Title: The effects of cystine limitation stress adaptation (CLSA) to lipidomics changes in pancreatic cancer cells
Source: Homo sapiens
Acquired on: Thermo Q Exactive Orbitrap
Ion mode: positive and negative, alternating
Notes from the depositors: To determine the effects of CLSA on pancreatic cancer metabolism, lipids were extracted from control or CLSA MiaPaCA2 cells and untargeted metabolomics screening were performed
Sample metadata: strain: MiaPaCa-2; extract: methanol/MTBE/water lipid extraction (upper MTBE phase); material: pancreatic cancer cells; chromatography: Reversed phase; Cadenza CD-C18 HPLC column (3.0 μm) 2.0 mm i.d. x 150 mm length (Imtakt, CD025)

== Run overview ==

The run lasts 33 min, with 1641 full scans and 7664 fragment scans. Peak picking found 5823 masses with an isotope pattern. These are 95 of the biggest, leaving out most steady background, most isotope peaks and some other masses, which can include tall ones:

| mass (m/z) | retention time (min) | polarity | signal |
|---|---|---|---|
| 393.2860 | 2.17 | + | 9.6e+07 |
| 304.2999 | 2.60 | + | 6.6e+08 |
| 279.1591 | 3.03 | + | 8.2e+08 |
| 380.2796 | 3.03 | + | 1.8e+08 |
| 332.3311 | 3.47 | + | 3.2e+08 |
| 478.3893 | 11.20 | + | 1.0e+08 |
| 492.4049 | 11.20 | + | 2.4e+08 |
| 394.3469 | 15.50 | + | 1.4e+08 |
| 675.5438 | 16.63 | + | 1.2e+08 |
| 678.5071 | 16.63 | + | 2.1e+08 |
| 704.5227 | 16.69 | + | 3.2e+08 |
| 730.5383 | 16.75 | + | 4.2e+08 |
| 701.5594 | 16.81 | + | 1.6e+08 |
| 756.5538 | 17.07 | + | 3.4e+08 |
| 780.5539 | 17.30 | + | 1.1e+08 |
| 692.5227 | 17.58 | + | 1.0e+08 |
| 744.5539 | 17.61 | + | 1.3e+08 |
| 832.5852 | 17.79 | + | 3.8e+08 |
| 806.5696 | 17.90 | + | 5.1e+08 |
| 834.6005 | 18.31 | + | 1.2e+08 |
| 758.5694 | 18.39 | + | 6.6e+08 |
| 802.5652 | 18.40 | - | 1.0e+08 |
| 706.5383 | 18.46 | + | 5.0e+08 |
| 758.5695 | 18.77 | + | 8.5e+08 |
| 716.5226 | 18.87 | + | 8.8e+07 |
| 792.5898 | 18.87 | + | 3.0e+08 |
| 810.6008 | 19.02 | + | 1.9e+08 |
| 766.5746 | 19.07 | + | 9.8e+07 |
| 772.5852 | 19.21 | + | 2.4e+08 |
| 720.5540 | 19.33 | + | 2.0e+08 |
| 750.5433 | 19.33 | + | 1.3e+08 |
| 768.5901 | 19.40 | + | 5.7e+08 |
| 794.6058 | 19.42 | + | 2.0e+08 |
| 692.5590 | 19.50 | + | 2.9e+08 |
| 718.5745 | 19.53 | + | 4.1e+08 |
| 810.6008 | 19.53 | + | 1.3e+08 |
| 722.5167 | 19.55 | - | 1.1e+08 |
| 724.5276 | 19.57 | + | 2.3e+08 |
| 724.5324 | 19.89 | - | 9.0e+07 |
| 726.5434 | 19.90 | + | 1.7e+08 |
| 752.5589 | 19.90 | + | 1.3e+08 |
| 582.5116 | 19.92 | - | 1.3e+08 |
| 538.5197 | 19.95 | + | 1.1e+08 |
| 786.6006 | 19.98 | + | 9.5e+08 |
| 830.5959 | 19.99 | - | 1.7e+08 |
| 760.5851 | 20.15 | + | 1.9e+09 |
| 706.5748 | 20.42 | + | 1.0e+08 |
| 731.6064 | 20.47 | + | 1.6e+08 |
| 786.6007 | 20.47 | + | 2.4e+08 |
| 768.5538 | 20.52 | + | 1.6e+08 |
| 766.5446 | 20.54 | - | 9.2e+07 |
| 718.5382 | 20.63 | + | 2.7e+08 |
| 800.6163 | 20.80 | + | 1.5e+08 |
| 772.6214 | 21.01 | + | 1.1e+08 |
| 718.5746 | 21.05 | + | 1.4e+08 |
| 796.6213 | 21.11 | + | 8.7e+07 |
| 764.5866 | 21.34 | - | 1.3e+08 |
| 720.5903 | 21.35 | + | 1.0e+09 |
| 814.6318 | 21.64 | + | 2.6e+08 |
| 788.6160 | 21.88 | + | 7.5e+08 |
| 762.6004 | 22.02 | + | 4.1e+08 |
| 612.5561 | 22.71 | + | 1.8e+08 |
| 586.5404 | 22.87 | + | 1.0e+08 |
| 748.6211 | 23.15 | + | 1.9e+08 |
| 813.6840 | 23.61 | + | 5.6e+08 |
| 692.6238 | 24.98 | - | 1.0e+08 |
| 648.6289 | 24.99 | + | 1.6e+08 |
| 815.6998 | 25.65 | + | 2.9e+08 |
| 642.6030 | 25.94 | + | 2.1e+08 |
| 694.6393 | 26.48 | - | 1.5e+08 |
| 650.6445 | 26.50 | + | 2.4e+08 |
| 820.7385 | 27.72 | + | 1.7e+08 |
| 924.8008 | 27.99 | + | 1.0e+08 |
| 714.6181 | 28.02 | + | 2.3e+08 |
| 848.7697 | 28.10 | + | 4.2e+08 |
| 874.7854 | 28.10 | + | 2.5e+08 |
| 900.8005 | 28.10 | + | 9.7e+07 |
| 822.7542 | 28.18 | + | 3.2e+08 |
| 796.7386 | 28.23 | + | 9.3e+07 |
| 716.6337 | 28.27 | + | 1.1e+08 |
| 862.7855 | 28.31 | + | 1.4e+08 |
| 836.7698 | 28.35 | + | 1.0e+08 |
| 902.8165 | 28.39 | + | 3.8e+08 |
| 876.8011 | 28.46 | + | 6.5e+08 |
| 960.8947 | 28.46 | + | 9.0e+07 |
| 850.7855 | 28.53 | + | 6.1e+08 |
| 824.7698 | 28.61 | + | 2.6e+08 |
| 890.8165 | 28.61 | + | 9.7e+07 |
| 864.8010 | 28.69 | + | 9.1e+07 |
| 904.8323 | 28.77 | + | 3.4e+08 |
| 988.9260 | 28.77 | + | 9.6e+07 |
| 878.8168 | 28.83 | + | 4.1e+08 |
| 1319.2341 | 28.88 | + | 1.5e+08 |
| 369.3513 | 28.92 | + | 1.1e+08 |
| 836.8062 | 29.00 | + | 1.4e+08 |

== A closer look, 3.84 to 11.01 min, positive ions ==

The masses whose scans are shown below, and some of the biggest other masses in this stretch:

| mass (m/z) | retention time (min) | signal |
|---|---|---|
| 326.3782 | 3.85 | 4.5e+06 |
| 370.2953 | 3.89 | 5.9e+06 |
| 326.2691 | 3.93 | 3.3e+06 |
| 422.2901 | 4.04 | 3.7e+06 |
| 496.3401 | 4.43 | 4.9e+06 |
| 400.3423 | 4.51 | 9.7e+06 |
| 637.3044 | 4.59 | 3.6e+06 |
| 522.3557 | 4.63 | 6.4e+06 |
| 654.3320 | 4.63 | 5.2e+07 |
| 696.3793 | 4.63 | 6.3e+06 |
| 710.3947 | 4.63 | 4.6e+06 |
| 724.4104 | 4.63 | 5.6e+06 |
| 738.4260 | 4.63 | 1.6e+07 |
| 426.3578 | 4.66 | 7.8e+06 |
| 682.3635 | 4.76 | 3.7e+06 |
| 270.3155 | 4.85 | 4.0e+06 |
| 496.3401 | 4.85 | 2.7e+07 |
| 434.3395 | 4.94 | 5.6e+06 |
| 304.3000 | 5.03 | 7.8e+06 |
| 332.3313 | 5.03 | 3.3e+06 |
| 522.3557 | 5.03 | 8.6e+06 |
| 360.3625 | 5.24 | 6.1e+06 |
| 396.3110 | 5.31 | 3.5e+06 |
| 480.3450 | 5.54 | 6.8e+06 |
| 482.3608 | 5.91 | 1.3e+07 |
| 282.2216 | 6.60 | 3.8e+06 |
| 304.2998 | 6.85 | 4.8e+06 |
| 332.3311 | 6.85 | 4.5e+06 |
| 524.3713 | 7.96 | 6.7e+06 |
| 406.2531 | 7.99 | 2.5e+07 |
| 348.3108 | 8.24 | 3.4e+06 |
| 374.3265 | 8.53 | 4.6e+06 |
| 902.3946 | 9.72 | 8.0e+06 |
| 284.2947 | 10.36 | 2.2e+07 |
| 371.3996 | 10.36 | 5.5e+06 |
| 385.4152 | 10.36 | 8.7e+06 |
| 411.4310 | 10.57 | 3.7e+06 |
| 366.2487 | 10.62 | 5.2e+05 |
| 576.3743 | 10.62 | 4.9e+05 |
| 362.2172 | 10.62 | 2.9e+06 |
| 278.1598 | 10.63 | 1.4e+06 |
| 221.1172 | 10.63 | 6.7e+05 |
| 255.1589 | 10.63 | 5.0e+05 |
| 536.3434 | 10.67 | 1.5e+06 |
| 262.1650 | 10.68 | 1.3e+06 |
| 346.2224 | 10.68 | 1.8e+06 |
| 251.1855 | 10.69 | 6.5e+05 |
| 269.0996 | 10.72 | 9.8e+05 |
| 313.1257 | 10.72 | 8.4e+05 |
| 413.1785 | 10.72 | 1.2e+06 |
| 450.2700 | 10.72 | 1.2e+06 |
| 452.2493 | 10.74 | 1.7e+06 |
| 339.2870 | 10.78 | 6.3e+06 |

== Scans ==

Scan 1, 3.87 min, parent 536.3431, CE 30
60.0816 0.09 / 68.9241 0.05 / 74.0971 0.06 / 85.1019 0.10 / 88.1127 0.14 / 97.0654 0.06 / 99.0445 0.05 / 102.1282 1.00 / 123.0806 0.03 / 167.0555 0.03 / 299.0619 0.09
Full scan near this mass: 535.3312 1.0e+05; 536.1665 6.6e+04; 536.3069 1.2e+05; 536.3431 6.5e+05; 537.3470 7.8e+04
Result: Ranked ion formulas (unconfirmed): C26H50NO10+ 0.84. If C26H50NO10+: peaks explained: 99.0445 C5H7O2+, 97.0654 C6H9O+, 85.1019 C6H13+.

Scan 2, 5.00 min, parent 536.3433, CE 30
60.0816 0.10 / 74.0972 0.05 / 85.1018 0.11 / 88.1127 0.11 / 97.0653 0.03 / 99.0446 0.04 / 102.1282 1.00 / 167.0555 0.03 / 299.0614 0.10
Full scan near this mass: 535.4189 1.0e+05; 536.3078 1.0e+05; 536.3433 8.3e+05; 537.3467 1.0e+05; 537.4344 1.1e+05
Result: Fragments with one fitting formula: 102.1282 C6H16N+, 88.1127 C5H14N+, 85.1018 C6H13+, 74.0972 C4H12N+, 60.0816 C3H10N+. Ranked ion formulas (unconfirmed): C26H50NO10+ 0.86.

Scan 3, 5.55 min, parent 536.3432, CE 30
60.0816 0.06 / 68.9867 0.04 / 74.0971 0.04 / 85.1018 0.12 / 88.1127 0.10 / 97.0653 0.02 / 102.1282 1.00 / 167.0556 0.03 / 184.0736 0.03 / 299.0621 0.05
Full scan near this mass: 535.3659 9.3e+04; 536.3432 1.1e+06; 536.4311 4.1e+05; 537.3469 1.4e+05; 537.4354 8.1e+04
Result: Fragments with one fitting formula: 102.1282 C6H16N+, 88.1127 C5H14N+, 85.1018 C6H13+. Ranked ion formulas (unconfirmed): C26H50NO10+ 0.83.

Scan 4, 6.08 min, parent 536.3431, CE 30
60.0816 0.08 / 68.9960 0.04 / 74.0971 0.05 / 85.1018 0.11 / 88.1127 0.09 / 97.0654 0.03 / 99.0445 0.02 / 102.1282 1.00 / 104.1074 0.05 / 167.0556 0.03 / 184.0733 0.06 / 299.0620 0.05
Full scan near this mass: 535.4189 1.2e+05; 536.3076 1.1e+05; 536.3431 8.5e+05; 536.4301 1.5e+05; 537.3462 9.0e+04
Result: Fragments with one fitting formula: 102.1282 C6H16N+, 88.1127 C5H14N+, 85.1018 C6H13+. Ranked ion formulas (unconfirmed): C26H50NO10+ 0.83.

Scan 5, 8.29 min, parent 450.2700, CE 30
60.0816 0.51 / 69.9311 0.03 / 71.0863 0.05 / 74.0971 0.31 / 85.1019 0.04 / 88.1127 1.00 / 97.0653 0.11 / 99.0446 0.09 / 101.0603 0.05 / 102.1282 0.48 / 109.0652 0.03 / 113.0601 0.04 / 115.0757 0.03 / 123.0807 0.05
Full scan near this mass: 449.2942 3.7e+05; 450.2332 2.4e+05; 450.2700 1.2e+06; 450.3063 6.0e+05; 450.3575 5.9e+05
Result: Ranked ion formulas (unconfirmed): C21H40NO9+ 0.83. If C21H40NO9+: fragments: 123.0807 C8H11O+, 113.0601 C6H9O2+, 101.0603 C5H9O2+, 99.0446 C5H7O2+, 97.0653 C6H9O+, 85.1019 C6H13+, 71.0863 C5H11+. The spectrum may be mixed.

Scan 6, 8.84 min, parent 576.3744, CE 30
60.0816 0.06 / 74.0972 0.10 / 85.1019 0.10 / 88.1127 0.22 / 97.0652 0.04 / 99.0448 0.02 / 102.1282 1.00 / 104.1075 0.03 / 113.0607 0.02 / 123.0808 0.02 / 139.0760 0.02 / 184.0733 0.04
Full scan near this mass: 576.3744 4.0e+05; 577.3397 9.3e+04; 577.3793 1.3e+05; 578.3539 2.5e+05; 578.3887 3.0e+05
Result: Fragments with one fitting formula: 102.1282 C6H16N+, 88.1127 C5H14N+, 85.1019 C6H13+, 74.0972 C4H12N+, 60.0816 C3H10N+. Ranked ion formulas (unconfirmed): C29H54NO10+ 0.78.

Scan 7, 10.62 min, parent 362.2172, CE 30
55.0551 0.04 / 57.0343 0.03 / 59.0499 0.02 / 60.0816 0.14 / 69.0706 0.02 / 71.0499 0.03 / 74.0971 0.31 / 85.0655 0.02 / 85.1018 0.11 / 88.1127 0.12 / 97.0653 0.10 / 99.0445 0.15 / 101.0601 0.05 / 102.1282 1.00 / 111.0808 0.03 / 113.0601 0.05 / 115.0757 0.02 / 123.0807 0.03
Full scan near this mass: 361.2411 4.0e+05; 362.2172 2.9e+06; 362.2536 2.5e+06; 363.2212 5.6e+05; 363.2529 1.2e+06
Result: Best ion formula, uncertain: C17H32NO7+. Confidence 0.88.
Annotated peaks:
  85.1018 C6H13+
  97.0653 C6H9O+
  99.0445 C5H7O2+
  101.0601 C5H9O2+
  113.0601 C6H9O2+

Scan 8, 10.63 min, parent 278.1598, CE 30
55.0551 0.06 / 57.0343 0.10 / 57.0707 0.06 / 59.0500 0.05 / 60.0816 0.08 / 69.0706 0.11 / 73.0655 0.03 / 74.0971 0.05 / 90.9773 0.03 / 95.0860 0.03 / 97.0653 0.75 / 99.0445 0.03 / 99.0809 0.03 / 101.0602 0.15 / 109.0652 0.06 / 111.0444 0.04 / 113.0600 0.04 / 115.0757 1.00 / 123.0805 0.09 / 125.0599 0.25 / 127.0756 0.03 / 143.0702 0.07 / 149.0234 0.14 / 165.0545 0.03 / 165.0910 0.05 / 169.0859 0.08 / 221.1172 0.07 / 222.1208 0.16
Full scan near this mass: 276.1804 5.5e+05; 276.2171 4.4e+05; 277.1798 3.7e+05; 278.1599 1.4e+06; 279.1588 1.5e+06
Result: C12H24NO6+; most likely C12H20O6 as [M+NH4]+. No structure assigned. Confidence 0.80.
Annotated peaks:
  55.0551 C4H7+
  57.0343 C3H5O+
  57.0707 C4H9+
  59.0500 C3H7O+
  69.0706 C5H9+
  97.0653 C6H9O+
  101.0602 C5H9O2+
  109.0652 C7H9O+
  111.0444 C6H7O2+
  115.0757 C6H11O2+
  123.0805 C8H11O+
  125.0599 C7H9O2+
  143.0702 C7H11O3+
  149.0234 C8H5O3+
  165.0910 C10H13O2+
  169.0859 C9H13O3+

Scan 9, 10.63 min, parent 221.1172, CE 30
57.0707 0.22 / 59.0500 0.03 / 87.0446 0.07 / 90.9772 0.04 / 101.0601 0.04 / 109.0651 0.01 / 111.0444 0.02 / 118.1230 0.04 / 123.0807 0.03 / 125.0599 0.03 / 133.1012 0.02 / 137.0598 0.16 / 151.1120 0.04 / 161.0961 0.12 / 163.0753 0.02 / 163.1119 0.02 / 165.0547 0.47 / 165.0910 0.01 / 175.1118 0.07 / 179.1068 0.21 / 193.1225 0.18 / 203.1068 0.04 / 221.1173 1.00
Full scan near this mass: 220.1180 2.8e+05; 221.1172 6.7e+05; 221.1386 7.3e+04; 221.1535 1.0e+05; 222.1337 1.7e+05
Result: C13H17O3+; most likely C13H16O3 as [M+H]+. No structure assigned. Confidence 0.80.
Annotated peaks:
  57.0707 C4H9+
  59.0500 C3H7O+
  87.0446 C4H7O2+
  101.0601 C5H9O2+
  123.0807 C8H11O+ loss of C5H6O2
  125.0599 C7H9O2+ loss of C6H8O
  133.1012 C10H13+ loss of C3H4O3
  137.0598 C8H9O2+ loss of C5H8O
  151.1120 C10H15O+ loss of C3H2O2
  161.0961 C11H13O+ loss of C2H4O2
  165.0547 C9H9O3+ loss of C4H8
  175.1118 C12H15O+ loss of CH2O2
  179.1068 C11H15O2+ loss of C2H2O
  193.1225 C12H17O2+ loss of CO
  203.1068 C13H15O2+ loss of H2O
  221.1173 C13H17O3+ precursor

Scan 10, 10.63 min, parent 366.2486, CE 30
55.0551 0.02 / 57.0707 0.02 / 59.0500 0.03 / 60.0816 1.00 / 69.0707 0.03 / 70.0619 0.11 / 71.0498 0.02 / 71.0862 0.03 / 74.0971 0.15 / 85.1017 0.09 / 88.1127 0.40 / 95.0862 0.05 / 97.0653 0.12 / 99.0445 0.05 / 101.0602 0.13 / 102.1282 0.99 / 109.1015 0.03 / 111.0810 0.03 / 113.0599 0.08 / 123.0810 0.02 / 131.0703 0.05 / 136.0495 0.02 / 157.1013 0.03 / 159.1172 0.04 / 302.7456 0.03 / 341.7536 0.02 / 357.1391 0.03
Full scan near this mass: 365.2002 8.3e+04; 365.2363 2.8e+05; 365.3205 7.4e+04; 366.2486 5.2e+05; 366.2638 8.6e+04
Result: Best ion formula, uncertain: C17H36NO7+. Confidence 0.79.
Annotated peaks:
  85.1017 C6H13+
  95.0862 C7H11+
  97.0653 C6H9O+
  99.0445 C5H7O2+
  101.0602 C5H9O2+
  113.0599 C6H9O2+
  131.0703 C6H11O3+
  159.1172 C12H15+

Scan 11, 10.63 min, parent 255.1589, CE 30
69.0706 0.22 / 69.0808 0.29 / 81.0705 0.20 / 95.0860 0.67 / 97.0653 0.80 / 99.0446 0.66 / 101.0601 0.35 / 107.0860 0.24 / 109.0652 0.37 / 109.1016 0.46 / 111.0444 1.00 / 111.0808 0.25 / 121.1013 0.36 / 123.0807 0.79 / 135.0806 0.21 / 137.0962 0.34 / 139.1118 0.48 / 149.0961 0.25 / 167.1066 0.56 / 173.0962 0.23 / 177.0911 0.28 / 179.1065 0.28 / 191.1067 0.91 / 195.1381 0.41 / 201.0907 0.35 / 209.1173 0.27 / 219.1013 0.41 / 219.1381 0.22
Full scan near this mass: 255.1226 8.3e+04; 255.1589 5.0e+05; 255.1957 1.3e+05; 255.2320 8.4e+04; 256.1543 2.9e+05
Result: C14H23O4+; most likely C14H22O4 as [M+H]+. No structure assigned. Confidence 0.78.
Annotated peaks:
  69.0706 C5H9+
  81.0705 C6H9+
  95.0860 C7H11+
  97.0653 C6H9O+
  99.0446 C5H7O2+
  101.0601 C5H9O2+
  107.0860 C8H11+
  109.0652 C7H9O+
  109.1016 C8H13+
  111.0444 C6H7O2+
  111.0808 C7H11O+
  121.1013 C9H13+
  123.0807 C8H11O+
  135.0806 C9H11O+
  137.0962 C9H13O+
  139.1118 C9H15O+
  149.0961 C10H13O+
  167.1066 C10H15O2+ loss of C4H8O2
  173.0962 C12H13O+
  177.0911 C11H13O2+
  179.1065 C11H15O2+ loss of C3H8O2
  191.1067 C12H15O2+
  195.1381 C12H19O2+ loss of C2H4O2
  209.1173 C12H17O3+ loss of C2H6O
  219.1381 C14H19O2+ loss of 2 H2O

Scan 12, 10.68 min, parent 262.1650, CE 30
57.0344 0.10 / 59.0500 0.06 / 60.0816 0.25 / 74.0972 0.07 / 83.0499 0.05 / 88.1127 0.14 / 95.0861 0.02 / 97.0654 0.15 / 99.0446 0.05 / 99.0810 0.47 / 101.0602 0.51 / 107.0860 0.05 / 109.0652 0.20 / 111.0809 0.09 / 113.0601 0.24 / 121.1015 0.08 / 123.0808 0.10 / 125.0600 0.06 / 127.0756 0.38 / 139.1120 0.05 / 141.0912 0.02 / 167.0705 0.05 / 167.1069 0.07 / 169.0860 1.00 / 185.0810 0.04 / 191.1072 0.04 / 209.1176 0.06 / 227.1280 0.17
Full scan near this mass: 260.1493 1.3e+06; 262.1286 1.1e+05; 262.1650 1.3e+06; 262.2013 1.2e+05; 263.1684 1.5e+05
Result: The ion is C12H24NO5+. Confidence 0.96.
Annotated peaks:
  57.0344 C3H5O+
  59.0500 C3H7O+
  83.0499 C5H7O+
  97.0654 C6H9O+
  99.0446 C5H7O2+
  99.0810 C6H11O+
  101.0602 C5H9O2+
  107.0860 C8H11+
  109.0652 C7H9O+
  111.0809 C7H11O+
  113.0601 C6H9O2+
  121.1015 C9H13+
  123.0808 C8H11O+
  125.0600 C7H9O2+
  127.0756 C7H11O2+
  139.1120 C9H15O+
  167.0705 C9H11O3+
  167.1069 C10H15O2+
  169.0860 C9H13O3+
  185.0810 C9H13O4+
  191.1072 C12H15O2+
  209.1176 C12H17O3+ loss of 2 H2O + NH3
  227.1280 C12H19O4+ loss of H2O + NH3

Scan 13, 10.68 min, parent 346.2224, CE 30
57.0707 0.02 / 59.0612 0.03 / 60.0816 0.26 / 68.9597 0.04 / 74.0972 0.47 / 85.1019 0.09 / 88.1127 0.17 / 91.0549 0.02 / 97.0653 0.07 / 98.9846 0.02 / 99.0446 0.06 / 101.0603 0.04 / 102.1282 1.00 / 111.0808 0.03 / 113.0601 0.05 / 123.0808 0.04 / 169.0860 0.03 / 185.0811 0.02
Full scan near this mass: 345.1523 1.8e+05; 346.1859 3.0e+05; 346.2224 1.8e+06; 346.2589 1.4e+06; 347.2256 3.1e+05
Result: Best ion formula, uncertain: C17H32NO6+. Confidence 0.89.
Annotated peaks:
  85.1019 C6H13+
  97.0653 C6H9O+
  99.0446 C5H7O2+
  101.0603 C5H9O2+
  113.0601 C6H9O2+

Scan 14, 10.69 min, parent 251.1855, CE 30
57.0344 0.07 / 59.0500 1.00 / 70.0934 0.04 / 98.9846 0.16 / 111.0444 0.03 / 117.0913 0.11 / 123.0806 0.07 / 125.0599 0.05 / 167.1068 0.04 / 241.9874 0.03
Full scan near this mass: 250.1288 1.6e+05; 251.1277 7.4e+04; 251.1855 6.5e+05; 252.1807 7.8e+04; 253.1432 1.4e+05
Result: [M+H]+ of C12H26O5; a weak lead is Tetrapropylene glycol, CC(O)COC(C)COC(C)COC(C)CO or something close to it. Confidence 0.51. Likely class: Organooxygen compounds.
Possible structures for C12H26O5 [M+H]+ (probability):
  Tetrapropylene glycol, CC(O)COC(C)COC(C)COC(C)CO: 32%
  CC(O)COCC(C)OC(C)COCC(C)O: 7%
  1-[2-[2-(2-hydroxypropoxy)propoxy]propoxy]propan-2-ol, CC(O)COCC(C)OCC(C)OCC(C)O: 6%
  3-[3-[3-(3-hydroxypropoxy)propoxy]propoxy]propan-1-ol, OCCCOCCCOCCCOCCCO: 4%
  other: 51%
Annotated peaks:
  57.0344 C3H5O+
  59.0500 C3H7O+
  117.0913 C6H13O2+
  123.0806 C8H11O+
  125.0599 C7H9O2+

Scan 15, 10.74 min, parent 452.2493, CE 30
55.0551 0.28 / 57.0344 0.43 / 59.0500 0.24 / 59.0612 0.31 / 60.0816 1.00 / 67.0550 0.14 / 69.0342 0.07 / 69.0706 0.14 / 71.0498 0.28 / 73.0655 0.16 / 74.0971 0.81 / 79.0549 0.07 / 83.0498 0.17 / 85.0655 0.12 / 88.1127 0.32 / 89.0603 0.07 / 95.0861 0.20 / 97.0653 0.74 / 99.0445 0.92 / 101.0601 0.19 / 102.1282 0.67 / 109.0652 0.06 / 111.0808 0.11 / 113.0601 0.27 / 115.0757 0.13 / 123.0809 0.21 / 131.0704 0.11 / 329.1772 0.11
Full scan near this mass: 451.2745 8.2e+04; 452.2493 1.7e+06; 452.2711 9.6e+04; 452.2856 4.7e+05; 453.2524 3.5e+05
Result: Fragments with one fitting formula: 131.0704 C6H11O3+, 123.0809 C8H11O+, 115.0757 C6H11O2+, 113.0601 C6H9O2+, 111.0808 C7H11O+, 109.0652 C7H9O+, 102.1282 C6H16N+, 101.0601 C5H9O2+, 99.0445 C5H7O2+, 97.0653 C6H9O+, 95.0861 C7H11+, 89.0603 C4H9O2+, 88.1127 C5H14N+, 85.0655 C5H9O+, 83.0498 C5H7O+, 79.0549 C6H7+, 74.0971 C4H12N+, 73.0655 C4H9O+, 71.0498 C4H7O+, 69.0706 C5H9+, 69.0342 C4H5O+, 67.0550 C5H7+.

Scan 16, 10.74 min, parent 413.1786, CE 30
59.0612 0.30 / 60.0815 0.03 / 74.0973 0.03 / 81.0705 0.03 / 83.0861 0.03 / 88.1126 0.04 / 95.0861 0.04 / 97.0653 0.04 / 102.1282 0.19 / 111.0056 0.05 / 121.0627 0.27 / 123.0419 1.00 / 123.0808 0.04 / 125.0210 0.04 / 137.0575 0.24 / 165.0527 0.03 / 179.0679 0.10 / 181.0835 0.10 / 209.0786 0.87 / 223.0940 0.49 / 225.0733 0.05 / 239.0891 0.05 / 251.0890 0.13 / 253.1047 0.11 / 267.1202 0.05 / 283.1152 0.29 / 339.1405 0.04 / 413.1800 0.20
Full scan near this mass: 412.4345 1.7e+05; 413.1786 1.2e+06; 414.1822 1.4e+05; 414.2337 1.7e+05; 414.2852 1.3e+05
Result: Best ion formula, uncertain: C18H30NaO9+. Confidence 0.66.
Annotated peaks:
  111.0056 C3H4NaO3+
  121.0627 C6H10NaO+
  123.0419 C5H8NaO2+
  137.0575 C6H10NaO2+
  179.0679 C8H12NaO3+
  181.0835 C8H14NaO3+
  209.0786 C9H14NaO4+
  223.0940 C10H16NaO4+
  225.0733 C9H14NaO5+
  239.0891 C10H16NaO5+
  251.0890 C11H16NaO5+
  253.1047 C11H18NaO5+
  267.1202 C12H20NaO5+
  283.1152 C12H20NaO6+
  413.1800 C18H30NaO9+ precursor

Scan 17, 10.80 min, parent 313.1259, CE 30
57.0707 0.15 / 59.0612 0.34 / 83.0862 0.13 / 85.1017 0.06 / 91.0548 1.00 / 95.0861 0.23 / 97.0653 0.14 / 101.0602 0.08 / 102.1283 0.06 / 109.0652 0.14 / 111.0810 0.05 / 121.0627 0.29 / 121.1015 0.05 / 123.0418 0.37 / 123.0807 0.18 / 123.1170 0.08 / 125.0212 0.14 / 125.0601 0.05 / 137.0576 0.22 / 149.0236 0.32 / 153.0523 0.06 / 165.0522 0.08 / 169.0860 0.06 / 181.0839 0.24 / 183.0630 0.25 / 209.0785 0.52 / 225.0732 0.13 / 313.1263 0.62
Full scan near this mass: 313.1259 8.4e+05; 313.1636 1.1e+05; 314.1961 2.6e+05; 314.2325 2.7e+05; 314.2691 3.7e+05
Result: Best ion formula, uncertain: C13H22NaO7+. The call may need more than this one scan. Confidence 0.77.
Annotated peaks:
  57.0707 C4H9+
  83.0862 C6H11+
  85.1017 C6H13+
  91.0548 C7H7+
  95.0861 C7H11+
  97.0653 C6H9O+
  101.0602 C5H9O2+
  109.0652 C7H9O+
  111.0810 C7H11O+
  121.0627 C6H10NaO+
  121.1015 C9H13+
  123.0418 C5H8NaO2+
  123.0807 C8H11O+
  123.1170 C9H15+
  125.0212 C4H6NaO3+
  125.0601 C7H9O2+
  137.0576 C6H10NaO2+
  149.0236 C8H5O3+
  153.0523 C6H10NaO3+
  165.0522 C7H10NaO3+
  169.0860 C9H13O3+
  181.0839 C8H14NaO3+
  183.0630 C7H12NaO4+
  209.0785 C9H14NaO4+
  225.0732 C9H14NaO5+ loss of C4H8O2
  313.1263 C13H22NaO7+ precursor

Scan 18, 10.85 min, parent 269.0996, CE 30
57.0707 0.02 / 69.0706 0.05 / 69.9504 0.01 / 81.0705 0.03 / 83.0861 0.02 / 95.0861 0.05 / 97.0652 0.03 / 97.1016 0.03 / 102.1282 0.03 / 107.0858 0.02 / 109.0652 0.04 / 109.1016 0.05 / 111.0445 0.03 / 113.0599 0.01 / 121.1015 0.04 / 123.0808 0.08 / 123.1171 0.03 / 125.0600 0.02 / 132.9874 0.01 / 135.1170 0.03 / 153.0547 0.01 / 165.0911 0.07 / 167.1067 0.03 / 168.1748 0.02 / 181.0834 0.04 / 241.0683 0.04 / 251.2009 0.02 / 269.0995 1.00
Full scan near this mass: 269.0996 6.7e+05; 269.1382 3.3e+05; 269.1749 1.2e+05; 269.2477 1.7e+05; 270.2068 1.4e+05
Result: Best ion formula, uncertain: C17H17OS+. The call may need more than this one scan.

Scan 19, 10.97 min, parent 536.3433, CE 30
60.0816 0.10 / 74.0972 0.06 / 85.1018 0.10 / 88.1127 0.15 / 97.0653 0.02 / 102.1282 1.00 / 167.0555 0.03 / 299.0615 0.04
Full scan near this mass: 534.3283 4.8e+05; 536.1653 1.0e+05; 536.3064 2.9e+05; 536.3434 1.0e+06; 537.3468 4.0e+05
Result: Fragments with one fitting formula: 102.1282 C6H16N+, 88.1127 C5H14N+, 85.1018 C6H13+, 74.0972 C4H12N+, 60.0816 C3H10N+. Ranked ion formulas (unconfirmed): C26H50NO10+ 0.88.

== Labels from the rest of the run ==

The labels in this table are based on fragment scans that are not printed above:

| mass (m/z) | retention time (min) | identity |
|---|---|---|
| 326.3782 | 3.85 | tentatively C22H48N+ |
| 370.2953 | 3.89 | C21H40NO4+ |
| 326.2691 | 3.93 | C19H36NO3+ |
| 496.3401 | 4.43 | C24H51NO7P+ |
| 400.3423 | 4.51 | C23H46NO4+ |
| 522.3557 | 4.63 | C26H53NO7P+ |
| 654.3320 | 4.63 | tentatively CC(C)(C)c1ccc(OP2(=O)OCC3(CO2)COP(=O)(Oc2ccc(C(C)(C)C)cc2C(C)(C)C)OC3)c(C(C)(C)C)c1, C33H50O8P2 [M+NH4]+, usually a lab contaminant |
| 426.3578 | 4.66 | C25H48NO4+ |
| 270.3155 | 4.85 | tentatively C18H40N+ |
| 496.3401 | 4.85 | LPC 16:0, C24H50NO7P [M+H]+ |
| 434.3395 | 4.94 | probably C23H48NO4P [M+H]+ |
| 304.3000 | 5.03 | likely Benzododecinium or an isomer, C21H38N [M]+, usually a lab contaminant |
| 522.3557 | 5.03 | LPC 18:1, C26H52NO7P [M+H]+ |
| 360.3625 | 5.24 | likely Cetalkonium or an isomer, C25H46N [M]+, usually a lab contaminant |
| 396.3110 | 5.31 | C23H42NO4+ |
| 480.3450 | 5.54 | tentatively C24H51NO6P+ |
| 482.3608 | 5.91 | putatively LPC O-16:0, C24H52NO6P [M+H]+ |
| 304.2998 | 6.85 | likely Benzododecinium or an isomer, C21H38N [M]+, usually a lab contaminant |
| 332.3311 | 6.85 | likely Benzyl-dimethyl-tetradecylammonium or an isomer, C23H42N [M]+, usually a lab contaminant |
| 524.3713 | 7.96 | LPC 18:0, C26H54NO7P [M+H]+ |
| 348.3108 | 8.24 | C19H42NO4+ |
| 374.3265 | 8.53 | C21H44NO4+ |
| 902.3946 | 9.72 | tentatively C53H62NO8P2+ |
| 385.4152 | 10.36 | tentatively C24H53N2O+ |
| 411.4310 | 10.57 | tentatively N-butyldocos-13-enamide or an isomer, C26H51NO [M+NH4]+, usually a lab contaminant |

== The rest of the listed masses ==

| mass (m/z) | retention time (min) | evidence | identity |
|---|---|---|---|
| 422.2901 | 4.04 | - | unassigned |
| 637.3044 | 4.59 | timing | probably [M+H]+ of the molecule that gives 654.3320 (C33H50O8P2), usually a lab contaminant |
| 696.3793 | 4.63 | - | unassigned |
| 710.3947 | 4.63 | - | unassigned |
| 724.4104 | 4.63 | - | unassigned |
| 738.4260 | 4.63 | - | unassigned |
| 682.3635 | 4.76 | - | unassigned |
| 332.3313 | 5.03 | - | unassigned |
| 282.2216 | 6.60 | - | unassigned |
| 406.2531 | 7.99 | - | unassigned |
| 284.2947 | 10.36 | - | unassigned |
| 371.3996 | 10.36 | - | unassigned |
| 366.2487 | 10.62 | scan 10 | tentatively C17H36NO7+ |
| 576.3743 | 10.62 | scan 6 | unassigned |
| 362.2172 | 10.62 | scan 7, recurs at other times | tentatively C17H32NO7+ (perhaps background, or a peak's tail) |
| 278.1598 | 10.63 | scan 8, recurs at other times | probably C12H20O6 [M+NH4]+ (perhaps background, or a peak's tail) |
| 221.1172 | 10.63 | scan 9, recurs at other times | probably C13H16O3 [M+H]+ (perhaps background, or a peak's tail) |
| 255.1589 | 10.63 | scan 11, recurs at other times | probably C14H22O4 [M+H]+ (perhaps background, or a peak's tail) |
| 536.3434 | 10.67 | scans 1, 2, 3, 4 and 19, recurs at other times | unassigned (perhaps background, or a peak's tail) |
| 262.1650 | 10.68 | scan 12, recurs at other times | C12H24NO5+ (perhaps background, or a peak's tail) |
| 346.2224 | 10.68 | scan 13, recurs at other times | tentatively C17H32NO6+ (perhaps background, or a peak's tail) |
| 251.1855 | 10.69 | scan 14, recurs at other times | tentatively Tetrapropylene glycol or an isomer, C12H26O5 [M+H]+, usually a lab contaminant (perhaps background, or a peak's tail) |
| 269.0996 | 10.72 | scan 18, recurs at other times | tentatively C17H17OS+ (perhaps background, or a peak's tail) |
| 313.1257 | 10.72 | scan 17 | tentatively C13H22NaO7+ |
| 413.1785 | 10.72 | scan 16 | tentatively C18H30NaO9+ |
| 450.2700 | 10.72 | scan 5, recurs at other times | unassigned (perhaps background, or a peak's tail) |
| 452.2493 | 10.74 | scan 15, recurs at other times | unassigned (perhaps background, or a peak's tail) |
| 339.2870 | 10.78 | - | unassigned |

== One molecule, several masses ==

- At 4.63 min, 2 masses probably come from one molecule, tentatively CC(C)(C)c1ccc(OP2(=O)OCC3(CO2)COP(=O)(Oc2ccc(C(C)(C)C)cc2C(C)(C)C)OC3)c(C(C)(C)C)c1 (C33H50O8P2), usually a lab contaminant: 654.3320 [M+NH4]+ and 637.3044 [M+H]+.